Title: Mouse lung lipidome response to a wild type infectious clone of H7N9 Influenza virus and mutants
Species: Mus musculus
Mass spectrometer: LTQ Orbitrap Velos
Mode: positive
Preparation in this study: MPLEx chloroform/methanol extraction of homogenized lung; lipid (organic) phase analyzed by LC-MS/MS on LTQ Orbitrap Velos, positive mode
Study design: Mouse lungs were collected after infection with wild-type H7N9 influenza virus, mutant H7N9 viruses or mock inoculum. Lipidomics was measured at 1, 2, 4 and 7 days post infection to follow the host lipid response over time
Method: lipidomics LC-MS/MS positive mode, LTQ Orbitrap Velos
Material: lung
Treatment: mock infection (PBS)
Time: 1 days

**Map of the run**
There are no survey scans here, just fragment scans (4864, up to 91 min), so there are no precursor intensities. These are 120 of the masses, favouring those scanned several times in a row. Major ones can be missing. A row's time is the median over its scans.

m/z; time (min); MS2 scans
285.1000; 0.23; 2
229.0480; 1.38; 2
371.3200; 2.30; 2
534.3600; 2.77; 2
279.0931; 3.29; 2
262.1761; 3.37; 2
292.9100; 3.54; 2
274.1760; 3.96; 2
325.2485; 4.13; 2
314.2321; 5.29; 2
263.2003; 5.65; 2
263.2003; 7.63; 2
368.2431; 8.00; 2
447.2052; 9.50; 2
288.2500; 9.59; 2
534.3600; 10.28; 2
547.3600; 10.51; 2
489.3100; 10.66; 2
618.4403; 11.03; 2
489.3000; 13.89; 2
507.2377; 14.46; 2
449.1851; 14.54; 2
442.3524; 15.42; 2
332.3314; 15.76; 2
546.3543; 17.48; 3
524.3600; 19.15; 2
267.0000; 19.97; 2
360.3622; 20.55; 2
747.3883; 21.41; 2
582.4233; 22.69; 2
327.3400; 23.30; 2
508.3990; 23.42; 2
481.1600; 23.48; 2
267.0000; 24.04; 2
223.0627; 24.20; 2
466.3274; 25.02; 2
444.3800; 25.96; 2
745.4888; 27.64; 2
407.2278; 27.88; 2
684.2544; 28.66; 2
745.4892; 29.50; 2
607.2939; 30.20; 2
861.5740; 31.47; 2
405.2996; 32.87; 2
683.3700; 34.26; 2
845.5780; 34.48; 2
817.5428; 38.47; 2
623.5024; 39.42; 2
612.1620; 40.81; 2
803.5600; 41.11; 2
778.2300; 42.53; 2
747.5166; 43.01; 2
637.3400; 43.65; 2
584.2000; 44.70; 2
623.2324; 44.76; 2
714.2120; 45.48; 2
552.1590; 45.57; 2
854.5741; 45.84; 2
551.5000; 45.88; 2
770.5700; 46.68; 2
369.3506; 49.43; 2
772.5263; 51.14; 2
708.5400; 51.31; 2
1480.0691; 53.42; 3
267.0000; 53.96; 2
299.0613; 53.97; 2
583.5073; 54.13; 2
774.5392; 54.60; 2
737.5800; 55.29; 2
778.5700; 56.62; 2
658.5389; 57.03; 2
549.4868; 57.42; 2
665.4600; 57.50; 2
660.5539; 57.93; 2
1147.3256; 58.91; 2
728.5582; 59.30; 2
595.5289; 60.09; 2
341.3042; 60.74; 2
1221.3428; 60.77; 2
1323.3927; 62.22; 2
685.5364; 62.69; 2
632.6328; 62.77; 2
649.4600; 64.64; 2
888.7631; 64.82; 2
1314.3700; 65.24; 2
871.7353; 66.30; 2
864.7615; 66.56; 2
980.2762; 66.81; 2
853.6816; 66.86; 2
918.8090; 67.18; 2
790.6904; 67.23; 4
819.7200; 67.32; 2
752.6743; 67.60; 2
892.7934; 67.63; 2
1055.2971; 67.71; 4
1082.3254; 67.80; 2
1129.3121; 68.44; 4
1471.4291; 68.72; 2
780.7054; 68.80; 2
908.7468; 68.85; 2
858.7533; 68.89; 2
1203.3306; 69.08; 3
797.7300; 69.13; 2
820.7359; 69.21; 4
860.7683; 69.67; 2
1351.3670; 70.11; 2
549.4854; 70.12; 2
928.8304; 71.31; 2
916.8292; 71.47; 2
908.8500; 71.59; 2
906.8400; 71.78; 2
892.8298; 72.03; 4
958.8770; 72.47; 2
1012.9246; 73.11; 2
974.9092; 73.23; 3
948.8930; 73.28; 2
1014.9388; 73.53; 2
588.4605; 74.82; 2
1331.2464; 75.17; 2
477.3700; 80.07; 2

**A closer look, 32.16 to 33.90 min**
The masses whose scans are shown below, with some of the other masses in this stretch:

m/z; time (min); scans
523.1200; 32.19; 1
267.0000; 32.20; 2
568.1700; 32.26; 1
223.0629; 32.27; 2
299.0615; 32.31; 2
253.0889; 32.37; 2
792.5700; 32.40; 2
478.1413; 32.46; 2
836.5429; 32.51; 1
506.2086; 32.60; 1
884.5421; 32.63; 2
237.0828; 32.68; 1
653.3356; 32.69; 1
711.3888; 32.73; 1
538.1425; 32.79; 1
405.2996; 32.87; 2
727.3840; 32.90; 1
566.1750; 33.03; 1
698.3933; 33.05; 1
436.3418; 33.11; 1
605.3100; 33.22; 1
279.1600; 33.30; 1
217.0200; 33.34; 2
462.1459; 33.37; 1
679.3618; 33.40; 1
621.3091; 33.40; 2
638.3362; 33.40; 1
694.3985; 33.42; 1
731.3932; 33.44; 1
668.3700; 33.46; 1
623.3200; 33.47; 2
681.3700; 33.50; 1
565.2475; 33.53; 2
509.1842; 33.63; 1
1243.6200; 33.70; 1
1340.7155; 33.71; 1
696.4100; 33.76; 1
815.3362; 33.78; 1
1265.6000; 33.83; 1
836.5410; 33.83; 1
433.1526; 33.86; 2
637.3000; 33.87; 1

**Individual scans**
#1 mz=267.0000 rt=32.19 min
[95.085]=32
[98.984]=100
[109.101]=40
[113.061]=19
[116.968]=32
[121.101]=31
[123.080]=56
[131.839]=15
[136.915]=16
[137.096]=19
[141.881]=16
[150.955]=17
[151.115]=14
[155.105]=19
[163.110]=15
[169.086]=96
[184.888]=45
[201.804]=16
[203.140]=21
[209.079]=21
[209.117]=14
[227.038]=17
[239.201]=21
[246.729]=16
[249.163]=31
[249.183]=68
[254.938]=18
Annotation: Likely inorganic or metal-containing ion. This scan alone may not settle the call. (p = 0.71)

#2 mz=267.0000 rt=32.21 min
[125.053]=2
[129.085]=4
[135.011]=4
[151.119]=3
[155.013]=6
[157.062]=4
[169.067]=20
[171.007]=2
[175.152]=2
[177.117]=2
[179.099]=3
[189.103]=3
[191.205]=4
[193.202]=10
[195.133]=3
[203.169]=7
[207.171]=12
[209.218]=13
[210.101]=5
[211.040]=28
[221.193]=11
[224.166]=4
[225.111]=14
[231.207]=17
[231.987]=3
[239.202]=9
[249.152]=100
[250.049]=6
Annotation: Likely inorganic or metal-containing ion. This scan alone may not settle the call. (p = 0.71)

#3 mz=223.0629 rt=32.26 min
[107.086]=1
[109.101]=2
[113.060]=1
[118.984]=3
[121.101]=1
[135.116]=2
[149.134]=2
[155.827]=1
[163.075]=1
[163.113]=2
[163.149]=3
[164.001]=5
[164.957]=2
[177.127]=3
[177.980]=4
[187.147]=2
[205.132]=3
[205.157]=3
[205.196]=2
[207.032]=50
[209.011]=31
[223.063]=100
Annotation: Likely siloxane background ion. (p = 0.95)

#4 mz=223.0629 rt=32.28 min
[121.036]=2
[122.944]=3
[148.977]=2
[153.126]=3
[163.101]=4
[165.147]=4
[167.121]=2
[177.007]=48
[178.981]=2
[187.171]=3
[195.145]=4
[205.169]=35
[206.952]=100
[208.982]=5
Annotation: Likely siloxane background ion. This scan alone may not settle the call. (p = 0.93)

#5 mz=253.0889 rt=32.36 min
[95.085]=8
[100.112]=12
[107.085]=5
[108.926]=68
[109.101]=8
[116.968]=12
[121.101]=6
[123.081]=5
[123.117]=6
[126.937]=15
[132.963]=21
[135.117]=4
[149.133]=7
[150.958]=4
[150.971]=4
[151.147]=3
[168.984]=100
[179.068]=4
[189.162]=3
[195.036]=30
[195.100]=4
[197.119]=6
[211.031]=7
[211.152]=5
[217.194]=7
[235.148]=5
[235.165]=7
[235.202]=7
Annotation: Small ions: 149.133 C11H17+, 123.117 C9H15+, 121.101 C9H13+, 109.101 C8H13+, 95.085 C7H11+.

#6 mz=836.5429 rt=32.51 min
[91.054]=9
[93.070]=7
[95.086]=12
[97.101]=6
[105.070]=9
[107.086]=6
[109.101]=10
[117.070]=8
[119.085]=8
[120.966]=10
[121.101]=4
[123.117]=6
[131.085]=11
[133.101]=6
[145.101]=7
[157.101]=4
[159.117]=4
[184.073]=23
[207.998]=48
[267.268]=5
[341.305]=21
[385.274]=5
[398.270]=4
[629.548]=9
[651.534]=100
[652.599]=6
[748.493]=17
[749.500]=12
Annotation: Fragments are those of a phosphatidylserine. Mass fits PS 40:6, C46H78NO10P, as [M+H]+. Only the total of carbons and double bonds is known.
Peak formulas, by exact mass: 748.493: C42H71NO8P+ (loss of C4H8O2); 629.548: C41H73O4+; 398.270: C25H36NO3+; 385.274: C25H37O3+; 341.305: C21H41O3+; 267.268: C18H35O+; 159.117: C12H15+; 145.101: C11H13+; 133.101: C10H13+; 131.085: C10H11+; 123.117: C9H15+; 119.085: C9H11+; 117.070: C9H9+; 109.101: C8H13+; 107.086: C8H11+; 105.070: C8H9+; 97.101: C7H13+; 95.086: C7H11+; 93.070: C7H9+; 91.054: C7H7+

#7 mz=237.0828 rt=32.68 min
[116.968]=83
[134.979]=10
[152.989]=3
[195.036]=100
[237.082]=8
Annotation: Likely inorganic or metal-containing ion. (p = 0.93)

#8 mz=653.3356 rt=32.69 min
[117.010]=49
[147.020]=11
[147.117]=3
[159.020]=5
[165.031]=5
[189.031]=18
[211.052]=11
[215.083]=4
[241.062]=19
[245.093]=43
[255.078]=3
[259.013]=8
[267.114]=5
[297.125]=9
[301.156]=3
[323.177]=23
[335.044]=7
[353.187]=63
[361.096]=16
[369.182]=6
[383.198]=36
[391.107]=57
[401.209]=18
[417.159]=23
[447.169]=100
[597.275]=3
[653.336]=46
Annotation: Tentative composition C34H55O8P2+. (p = 0.57).
Peak formulas, by exact mass: 653.336: C34H55O8P2+ (precursor); 447.169: C20H33O7P2+; 417.159: C19H31O6P2+; 391.107: C16H25O7P2+; 383.198: C20H32O5P+; 369.182: C19H30O5P+; 361.096: C15H23O6P2+; 353.187: C19H30O4P+; 335.044: C12H17O7P2+; 323.177: C18H28O3P+; 297.125: C15H22O4P+; 267.114: C14H20O3P+; 259.013: C6H13O7P2+; 245.093: C11H18O4P+; 241.062: C11H14O4P+; 215.083: C10H16O3P+; 211.052: C10H12O3P+; 189.031: C7H10O4P+; 165.031: C5H10O4P+; 159.020: C6H8O3P+; 147.020: C5H8O3P+

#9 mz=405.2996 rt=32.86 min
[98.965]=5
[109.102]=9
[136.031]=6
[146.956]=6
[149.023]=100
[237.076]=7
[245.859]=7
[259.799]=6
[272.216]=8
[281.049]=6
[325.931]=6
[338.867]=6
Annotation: Tentative composition C25H41O4+. (p = 0.56).
Peak formulas, by exact mass: 149.023: C8H5O3+; 109.102: C8H13+

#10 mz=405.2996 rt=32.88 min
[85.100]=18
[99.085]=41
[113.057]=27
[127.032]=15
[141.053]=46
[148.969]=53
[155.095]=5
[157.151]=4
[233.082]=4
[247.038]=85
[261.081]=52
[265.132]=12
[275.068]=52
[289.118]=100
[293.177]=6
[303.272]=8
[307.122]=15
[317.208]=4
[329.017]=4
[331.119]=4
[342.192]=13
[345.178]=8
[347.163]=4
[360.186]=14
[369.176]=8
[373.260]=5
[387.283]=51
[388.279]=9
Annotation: Tentative composition C25H41O4+. This scan alone may not settle the call. Much of the strong signal is not assigned to this ion.

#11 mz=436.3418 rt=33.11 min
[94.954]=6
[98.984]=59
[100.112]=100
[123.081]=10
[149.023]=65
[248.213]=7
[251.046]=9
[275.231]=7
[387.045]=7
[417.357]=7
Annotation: Small ions: 123.081 C8H11O+, 100.112 C6H14N+.

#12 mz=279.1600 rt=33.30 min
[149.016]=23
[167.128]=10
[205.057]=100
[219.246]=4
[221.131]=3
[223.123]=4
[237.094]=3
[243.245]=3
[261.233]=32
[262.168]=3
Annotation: Tentative composition C16H23O4+. This scan alone may not settle the call. Much of the strong signal is not assigned to this ion.

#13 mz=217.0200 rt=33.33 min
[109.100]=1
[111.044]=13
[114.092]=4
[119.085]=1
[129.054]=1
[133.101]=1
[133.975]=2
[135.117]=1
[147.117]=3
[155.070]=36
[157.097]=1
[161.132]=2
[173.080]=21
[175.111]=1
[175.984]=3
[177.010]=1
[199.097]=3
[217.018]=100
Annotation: Unknown.

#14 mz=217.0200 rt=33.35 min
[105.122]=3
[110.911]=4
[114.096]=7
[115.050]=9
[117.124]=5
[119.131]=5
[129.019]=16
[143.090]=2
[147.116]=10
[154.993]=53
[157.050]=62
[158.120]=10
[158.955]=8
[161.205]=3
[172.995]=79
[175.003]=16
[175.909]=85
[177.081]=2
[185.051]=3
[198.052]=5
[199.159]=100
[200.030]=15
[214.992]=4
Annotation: No annotation.

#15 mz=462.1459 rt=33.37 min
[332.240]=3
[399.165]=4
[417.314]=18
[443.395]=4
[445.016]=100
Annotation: Likely siloxane background ion. This scan alone may not settle the call. (p = 0.93)

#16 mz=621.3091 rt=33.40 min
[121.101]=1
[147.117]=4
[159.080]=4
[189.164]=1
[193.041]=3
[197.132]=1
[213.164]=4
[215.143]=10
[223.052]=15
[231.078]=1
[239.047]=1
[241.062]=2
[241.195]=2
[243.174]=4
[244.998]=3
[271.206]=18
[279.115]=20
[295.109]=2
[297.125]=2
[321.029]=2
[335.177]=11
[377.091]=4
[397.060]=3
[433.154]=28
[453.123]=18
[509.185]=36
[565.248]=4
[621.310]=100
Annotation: Likely formula C33H50O7P2 ([M+H]+, ion C33H51O7P2+). (p = 0.96).
Peak formulas, by exact mass: 621.310: C33H51O7P2+ (precursor); 565.248: C29H43O7P2+ (loss of C4H8); 509.185: C25H35O7P2+; 453.123: C21H27O7P2+; 433.154: C19H31O7P2+; 397.060: C17H19O7P2+; 377.091: C15H23O7P2+; 335.177: C19H28O3P+; 321.029: C11H15O7P2+; 297.125: C15H22O4P+; 295.109: C15H20O4P+; 279.115: C15H20O3P+; 271.206: C19H27O+; 244.998: C5H11O7P2+; 243.174: C17H23O+; 241.195: C18H25+; 241.062: C11H14O4P+; 223.052: C11H12O3P+; 215.143: C15H19O+; 213.164: C16H21+; 189.164: C14H21+; 159.080: C11H11O+; 147.117: C11H15+

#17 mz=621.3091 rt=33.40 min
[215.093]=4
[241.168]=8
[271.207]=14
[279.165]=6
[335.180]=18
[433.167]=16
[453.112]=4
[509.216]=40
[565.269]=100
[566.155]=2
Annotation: Composition C33H51O7P2+; not identified further. This scan alone may not settle the call. Much of the strong signal is not assigned to this ion.

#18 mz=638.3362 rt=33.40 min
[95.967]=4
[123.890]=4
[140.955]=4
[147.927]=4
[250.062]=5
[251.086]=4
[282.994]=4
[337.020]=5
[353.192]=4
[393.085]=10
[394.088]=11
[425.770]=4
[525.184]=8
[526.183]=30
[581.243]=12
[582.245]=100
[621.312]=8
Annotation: Composition C33H54NO7P2+; not identified further. This ion alone may not settle the call. Much of the strong signal is not assigned to this ion.

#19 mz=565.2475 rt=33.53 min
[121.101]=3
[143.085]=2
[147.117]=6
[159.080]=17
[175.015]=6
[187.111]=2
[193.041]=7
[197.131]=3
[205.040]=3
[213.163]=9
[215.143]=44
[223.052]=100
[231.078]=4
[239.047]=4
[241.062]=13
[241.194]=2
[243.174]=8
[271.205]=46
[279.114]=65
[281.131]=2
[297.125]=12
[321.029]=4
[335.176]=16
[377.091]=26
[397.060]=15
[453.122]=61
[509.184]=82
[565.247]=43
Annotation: Tentative composition C29H43O7P2+. (p = 0.58).
Peak formulas, by exact mass: 565.247: C29H43O7P2+ (precursor); 509.184: C25H35O7P2+ (loss of C4H8); 453.122: C21H27O7P2+; 397.060: C17H19O7P2+; 377.091: C15H23O7P2+; 335.176: C19H28O3P+; 321.029: C11H15O7P2+; 297.125: C15H22O4P+; 279.114: C15H20O3P+; 271.205: C19H27O+; 243.174: C17H23O+; 241.062: C11H14O4P+; 231.078: C10H16O4P+; 223.052: C11H12O3P+; 215.143: C15H19O+; 213.163: C16H21+; 175.015: C6H8O4P+; 159.080: C11H11O+; 147.117: C11H15+

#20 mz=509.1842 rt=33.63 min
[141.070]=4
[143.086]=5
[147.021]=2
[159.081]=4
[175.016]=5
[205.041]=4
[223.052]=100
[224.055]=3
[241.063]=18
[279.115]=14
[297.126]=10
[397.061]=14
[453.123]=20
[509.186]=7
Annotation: Likely metal adduct ion. (p = 0.66)

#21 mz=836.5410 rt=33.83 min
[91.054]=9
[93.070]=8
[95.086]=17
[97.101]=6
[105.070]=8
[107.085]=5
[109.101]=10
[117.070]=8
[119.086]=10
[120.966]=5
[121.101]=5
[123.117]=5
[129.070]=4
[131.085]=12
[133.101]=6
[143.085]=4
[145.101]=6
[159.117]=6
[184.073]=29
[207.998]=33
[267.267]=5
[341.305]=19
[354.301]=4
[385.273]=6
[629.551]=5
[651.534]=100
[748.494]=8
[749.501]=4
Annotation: [M+H]+ of PS 40:6, C46H78NO10P (rule-based lipid annotation).
Peak formulas, by exact mass: 748.494: C42H71NO8P+ (loss of C4H8O2); 629.551: C41H73O4+; 385.273: C25H37O3+; 354.301: C21H40NO3+; 341.305: C21H41O3+; 267.267: C18H35O+; 159.117: C12H15+; 145.101: C11H13+; 143.085: C11H11+; 133.101: C10H13+; 131.085: C10H11+; 129.070: C10H9+; 123.117: C9H15+; 121.101: C9H13+; 119.086: C9H11+; 117.070: C9H9+; 109.101: C8H13+; 107.085: C8H11+; 105.070: C8H9+; 97.101: C7H13+; 95.086: C7H11+; 93.070: C7H9+; 91.054: C7H7+

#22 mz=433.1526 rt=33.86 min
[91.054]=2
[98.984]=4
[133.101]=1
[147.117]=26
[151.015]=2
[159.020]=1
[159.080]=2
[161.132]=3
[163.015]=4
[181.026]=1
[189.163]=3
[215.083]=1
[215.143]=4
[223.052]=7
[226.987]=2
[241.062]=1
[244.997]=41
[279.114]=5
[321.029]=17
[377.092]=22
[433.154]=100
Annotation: Neutral losses: C4H8 to 377.092. Small ions: 161.132 C12H17+, 147.117 C11H15+. Ranked ion formulas (unconfirmed): C19H31O7P2+, score 0.26.

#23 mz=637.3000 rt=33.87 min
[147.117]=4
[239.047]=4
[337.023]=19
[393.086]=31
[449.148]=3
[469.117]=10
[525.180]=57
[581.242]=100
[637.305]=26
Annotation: Tentative composition C33H51O8P2+. (p = 0.63). Likely class: Organic phosphoric acids and derivatives.
Possible structures for C33H50O8P2 [M+H]+ (probability): CC(C)(C)c1ccc(OP2(=O)OCC3(CO2)COP(=O)(Oc2ccc(C(C)(C)C)cc2C(C)(C)C)OC3)c(C(C)(C)C)c1: 0.32; not listed: 0.68
Peak formulas, by exact mass: 637.305: C33H51O8P2+ (precursor); 581.242: C29H43O8P2+ (loss of C4H8); 525.180: C25H35O8P2+; 469.117: C21H27O8P2+; 393.086: C15H23O8P2+; 337.023: C11H15O8P2+

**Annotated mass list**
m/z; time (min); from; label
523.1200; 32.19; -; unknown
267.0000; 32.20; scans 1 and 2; probably an inorganic or metal-containing ion
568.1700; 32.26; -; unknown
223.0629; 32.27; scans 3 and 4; probably a siloxane background ion
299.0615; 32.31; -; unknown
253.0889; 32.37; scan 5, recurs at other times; unknown (perhaps background, or a peak's tail)
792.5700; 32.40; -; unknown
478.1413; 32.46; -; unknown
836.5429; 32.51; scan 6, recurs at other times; PS 40:6, C46H78NO10P [M+H]+ (perhaps background, or a peak's tail)
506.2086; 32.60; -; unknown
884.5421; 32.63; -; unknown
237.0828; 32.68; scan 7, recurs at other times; probably an inorganic or metal-containing ion (perhaps background, or a peak's tail)
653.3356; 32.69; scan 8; tentatively C34H55O8P2+
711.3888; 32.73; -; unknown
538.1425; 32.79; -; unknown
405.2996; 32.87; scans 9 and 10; tentatively C25H41O4+
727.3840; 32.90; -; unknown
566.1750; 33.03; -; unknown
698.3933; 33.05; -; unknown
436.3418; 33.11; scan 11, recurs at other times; unknown (perhaps background, or a peak's tail)
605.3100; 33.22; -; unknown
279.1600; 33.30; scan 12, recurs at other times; tentatively C16H23O4+ (the spectrum may be mixed) (perhaps background, or a peak's tail)
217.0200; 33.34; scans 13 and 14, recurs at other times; unknown (perhaps background, or a peak's tail)
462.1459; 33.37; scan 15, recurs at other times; probably a siloxane background ion (perhaps background, or a peak's tail)
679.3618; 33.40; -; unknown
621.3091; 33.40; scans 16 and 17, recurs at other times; probably C33H50O7P2 [M+H]+ (perhaps background, or a peak's tail)
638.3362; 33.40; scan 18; probably C33H54NO7P2+ (the spectrum may be mixed)
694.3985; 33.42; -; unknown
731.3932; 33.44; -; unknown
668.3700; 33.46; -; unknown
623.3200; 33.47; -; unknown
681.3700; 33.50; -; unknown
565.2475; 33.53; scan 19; tentatively C29H43O7P2+
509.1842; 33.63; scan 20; probably a metal adduct ion
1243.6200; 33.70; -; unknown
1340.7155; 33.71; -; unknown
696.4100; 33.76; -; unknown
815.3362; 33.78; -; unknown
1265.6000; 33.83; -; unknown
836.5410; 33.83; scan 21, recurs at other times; PS 40:6, C46H78NO10P [M+H]+ (perhaps background, or a peak's tail)
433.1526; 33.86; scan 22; unknown
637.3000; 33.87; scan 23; tentatively C33H51O8P2+